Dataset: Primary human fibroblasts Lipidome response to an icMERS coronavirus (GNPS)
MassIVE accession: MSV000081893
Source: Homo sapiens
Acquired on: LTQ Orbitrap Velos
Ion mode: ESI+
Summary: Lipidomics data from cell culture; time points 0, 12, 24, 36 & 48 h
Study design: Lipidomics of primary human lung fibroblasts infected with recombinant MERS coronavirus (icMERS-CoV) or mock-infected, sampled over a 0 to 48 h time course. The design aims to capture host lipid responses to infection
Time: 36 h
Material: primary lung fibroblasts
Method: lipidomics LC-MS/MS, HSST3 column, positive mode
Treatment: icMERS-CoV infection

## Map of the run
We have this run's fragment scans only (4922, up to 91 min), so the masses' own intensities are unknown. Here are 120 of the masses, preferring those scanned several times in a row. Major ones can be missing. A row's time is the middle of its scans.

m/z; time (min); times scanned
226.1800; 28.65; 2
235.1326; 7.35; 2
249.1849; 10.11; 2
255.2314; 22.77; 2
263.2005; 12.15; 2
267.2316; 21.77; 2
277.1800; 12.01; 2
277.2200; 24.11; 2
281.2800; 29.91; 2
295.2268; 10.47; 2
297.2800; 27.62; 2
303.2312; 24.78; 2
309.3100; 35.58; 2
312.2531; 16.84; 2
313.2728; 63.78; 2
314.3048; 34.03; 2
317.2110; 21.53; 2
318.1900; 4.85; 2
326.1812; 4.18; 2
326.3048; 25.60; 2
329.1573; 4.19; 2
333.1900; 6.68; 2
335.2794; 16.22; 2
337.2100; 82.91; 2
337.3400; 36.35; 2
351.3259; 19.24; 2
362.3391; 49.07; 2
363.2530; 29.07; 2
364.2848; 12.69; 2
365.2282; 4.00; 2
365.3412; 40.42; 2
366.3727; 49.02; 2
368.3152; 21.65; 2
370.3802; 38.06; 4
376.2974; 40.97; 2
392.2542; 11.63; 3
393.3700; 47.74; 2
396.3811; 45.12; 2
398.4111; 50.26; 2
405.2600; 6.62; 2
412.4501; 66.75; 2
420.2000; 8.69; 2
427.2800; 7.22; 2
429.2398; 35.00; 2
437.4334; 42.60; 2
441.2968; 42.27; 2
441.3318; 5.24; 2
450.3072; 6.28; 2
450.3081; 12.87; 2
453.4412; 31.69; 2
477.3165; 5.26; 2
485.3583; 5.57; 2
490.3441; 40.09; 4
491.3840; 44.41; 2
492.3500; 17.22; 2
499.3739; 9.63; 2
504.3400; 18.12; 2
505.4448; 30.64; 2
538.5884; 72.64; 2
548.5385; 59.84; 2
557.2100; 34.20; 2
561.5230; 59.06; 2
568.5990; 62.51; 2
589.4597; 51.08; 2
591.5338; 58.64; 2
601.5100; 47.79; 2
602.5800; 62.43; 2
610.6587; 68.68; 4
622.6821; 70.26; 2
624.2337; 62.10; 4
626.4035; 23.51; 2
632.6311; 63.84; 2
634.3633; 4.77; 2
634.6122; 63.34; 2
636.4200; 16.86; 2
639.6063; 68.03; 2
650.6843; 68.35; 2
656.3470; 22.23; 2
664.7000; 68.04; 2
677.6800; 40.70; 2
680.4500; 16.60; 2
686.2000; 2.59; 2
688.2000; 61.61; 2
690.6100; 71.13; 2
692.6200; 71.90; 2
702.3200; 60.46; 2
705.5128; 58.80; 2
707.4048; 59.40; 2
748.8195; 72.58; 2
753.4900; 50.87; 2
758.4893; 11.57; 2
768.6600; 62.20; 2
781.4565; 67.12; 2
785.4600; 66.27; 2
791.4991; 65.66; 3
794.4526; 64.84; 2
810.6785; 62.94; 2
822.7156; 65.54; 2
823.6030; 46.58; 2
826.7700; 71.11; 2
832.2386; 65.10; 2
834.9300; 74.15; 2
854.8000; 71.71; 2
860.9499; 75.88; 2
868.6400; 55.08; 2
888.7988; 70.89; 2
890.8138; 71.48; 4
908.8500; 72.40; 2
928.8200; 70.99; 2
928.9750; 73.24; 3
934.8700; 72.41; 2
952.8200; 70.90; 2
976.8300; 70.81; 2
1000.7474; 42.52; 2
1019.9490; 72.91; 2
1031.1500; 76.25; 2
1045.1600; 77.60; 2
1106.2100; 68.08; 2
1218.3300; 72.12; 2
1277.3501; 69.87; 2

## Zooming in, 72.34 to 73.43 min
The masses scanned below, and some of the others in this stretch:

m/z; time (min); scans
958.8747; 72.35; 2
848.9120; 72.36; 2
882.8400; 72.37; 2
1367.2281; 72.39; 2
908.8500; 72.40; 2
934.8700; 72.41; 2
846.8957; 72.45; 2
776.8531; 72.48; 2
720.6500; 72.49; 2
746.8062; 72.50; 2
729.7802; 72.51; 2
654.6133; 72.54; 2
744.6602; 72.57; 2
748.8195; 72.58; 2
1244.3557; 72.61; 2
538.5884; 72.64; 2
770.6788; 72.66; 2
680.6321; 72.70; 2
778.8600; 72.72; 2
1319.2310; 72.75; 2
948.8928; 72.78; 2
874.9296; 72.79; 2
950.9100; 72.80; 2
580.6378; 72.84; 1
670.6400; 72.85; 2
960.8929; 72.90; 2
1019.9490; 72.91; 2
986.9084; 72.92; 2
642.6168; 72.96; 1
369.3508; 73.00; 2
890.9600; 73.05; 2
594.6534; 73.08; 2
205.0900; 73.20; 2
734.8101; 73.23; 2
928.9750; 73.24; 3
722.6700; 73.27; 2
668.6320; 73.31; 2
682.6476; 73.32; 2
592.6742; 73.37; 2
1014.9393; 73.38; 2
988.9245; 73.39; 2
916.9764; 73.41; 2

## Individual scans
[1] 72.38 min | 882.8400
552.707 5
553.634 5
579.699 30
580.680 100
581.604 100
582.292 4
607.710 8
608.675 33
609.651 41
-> Ion formula probably C55H110NO6+. What was isolated is the M+2 isotope of that ion.

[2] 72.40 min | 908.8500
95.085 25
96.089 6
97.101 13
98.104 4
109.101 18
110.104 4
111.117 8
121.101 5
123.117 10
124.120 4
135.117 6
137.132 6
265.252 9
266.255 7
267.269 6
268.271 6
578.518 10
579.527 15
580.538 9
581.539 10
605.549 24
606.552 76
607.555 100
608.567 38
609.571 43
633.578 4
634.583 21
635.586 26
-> Low-mass fragments fit 137.132 C10H17+, 135.117 C10H15+, 123.117 C9H15+, 121.101 C9H13+, 111.117 C8H15+, 109.101 C8H13+, 97.101 C7H13+, 95.085 C7H11+.

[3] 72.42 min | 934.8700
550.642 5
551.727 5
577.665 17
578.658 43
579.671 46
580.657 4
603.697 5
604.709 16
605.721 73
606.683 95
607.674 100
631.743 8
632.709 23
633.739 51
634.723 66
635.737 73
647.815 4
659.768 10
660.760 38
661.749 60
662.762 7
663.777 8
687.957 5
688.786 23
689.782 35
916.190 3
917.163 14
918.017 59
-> Ion formula probably C59H114NO6+. What was isolated is the M+2 isotope of that ion.

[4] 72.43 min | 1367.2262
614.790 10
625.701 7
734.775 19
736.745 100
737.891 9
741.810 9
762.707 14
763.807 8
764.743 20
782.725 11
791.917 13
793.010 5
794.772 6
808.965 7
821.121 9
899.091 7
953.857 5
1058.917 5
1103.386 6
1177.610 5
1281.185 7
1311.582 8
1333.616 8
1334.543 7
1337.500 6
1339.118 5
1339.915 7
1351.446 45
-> Ion formula probably C94H160NO4+. Another ion of the same compound would help confirm this. Some main peaks are unassigned, so the spectrum may be mixed.

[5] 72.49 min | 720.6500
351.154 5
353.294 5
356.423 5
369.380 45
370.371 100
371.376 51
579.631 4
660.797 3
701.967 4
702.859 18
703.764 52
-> Ion formula probably C45H86NO5+. This scan alone may not settle the call.

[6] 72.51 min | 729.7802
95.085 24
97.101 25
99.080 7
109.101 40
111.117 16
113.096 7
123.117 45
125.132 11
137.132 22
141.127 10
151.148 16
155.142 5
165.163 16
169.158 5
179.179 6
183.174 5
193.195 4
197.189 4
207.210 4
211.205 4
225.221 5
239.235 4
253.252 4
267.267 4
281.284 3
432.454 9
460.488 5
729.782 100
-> Low-mass fragments fit 165.163 C12H21+, 151.148 C11H19+, 137.132 C10H17+, 125.132 C9H17+, 123.117 C9H15+, 111.117 C8H15+, 109.101 C8H13+, 97.101 C7H13+, 95.085 C7H11+. Candidate ion formulas, none certain: C51H101O+, score 0.49.

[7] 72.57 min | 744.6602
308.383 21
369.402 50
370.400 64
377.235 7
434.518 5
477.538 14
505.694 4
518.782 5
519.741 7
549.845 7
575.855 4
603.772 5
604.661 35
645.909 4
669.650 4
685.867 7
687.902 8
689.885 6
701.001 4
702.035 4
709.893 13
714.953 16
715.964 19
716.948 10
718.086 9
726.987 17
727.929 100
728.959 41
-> Ion formula probably C51H86NO2+. This scan alone may not settle the call.

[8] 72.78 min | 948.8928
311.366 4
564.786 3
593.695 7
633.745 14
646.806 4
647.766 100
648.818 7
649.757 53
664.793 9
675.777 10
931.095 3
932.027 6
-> Composition C60H118NO6+; not identified further. This scan alone may not settle the call.

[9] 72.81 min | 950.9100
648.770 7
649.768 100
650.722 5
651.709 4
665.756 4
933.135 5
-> Ion formula probably C60H120NO6+.

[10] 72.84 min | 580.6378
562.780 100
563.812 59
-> Ion formula probably C39H82NO+. This scan alone may not settle the call.

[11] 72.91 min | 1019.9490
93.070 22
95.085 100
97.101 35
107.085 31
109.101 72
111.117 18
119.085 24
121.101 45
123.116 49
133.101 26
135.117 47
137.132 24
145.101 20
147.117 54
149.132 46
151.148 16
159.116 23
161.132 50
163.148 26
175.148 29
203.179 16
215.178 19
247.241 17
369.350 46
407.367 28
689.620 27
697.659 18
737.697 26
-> Low-mass fragments fit 163.148 C12H19+, 161.132 C12H17+, 151.148 C11H19+, 149.132 C11H17+, 147.117 C11H15+, 145.101 C11H13+, 137.132 C10H17+, 135.117 C10H15+, 133.101 C10H13+, 123.116 C9H15+, 121.101 C9H13+, 119.085 C9H11+, 111.117 C8H15+, 109.101 C8H13+, 107.085 C8H11+, 97.101 C7H13+, 95.085 C7H11+, 93.070 C7H9+.

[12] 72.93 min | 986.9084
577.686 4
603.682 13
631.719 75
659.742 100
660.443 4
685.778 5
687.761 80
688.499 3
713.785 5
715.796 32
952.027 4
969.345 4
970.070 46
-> Ion formula probably C63H120NO6+. This scan alone may not settle the call.
Peak formulas, by exact mass: m/z 603.682 C43H87+; m/z 659.742 C47H95+; m/z 713.785 C51H101+

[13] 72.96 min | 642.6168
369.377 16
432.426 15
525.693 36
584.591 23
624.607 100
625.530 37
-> Ion formula probably C43H80NO2+.
Peak formulas, by exact mass: m/z 624.607 C43H78NO+ (H2O lost)
Possible structures for C43H79NO2 [M+H]+ (probability): CCCCCC=CCC=CCCCCCCCCC1(CCCCCCCCC=CCC=CCCCCC)OCC(CCN(C)C)O1 (12%); not listed (88%)

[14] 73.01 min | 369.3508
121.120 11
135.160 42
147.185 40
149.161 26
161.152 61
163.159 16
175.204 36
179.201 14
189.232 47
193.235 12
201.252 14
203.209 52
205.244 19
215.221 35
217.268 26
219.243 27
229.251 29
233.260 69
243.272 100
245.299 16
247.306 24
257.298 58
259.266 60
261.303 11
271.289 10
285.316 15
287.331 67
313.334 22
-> Composition C27H45+; not identified further. This scan alone may not settle the call. Some main peaks are unassigned, so the spectrum may be mixed.

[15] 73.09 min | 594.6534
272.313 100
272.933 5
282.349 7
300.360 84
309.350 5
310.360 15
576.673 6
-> Composition C40H84NO+; not identified further. This scan alone may not settle the call. Some main peaks are unassigned, so the spectrum may be mixed.

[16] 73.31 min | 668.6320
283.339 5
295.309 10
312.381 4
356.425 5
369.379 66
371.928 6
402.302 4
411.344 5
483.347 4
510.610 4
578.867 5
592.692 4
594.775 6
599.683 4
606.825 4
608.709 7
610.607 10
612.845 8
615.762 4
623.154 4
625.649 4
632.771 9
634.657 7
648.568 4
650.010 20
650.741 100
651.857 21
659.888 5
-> Ion formula probably C45H82NO2+. This scan alone may not settle the call.

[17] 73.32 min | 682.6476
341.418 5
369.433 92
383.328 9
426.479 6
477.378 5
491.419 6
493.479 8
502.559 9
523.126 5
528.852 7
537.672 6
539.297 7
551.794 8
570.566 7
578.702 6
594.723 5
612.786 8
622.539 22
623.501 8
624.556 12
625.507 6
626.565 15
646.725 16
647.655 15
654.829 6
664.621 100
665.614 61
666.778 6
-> Ion formula probably C46H84NO2+. This scan alone may not settle the call.

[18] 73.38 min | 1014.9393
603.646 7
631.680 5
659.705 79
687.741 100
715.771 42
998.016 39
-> C65H124NO6+; most likely C65H120O6 as [M+NH4]+. No structure assigned. Class: Glycerolipids.
Peak formulas, by exact mass: m/z 603.646 C42H83O+; m/z 659.705 C46H91O+; m/z 687.741 C48H95O+; m/z 715.771 C50H99O+

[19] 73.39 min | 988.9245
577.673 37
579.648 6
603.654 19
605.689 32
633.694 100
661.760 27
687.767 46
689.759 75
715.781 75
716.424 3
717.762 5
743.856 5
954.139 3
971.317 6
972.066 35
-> Ion formula probably C63H122NO6+.

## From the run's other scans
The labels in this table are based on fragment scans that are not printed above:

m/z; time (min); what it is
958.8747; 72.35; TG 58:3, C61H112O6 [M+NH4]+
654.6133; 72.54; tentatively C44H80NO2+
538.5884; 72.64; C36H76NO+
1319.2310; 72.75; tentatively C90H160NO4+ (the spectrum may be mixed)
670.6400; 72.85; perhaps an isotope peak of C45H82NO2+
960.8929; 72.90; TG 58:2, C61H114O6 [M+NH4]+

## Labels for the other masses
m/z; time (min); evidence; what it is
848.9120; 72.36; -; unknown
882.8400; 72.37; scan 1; perhaps an isotope peak of C55H110NO6+
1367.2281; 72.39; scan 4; tentatively C94H160NO4+ (the spectrum may be mixed)
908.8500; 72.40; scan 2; unknown
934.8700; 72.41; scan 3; perhaps an isotope peak of C59H114NO6+
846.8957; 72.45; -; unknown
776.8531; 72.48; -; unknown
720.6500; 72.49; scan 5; tentatively C45H86NO5+
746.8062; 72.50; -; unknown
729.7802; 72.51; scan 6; unknown
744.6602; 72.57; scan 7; tentatively C51H86NO2+
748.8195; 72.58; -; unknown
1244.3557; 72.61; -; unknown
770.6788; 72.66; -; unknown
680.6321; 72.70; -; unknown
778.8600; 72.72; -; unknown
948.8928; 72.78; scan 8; probably C60H118NO6+
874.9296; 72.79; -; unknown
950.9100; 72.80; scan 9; tentatively C60H120NO6+
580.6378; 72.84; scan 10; tentatively C39H82NO+
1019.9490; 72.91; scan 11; unknown
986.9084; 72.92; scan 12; tentatively C63H120NO6+
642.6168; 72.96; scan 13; tentatively C43H80NO2+
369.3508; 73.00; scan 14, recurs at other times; probably C27H45+ (the spectrum may be mixed) (perhaps background, or a peak's tail)
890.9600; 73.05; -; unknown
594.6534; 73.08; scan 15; probably C40H84NO+ (the spectrum may be mixed)
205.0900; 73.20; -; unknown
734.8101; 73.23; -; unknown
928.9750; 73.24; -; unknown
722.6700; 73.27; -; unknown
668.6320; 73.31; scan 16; tentatively C45H82NO2+
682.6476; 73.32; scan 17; tentatively C46H84NO2+
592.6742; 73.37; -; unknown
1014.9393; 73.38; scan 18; probably C65H120O6 [M+NH4]+
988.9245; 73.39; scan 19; tentatively C63H122NO6+
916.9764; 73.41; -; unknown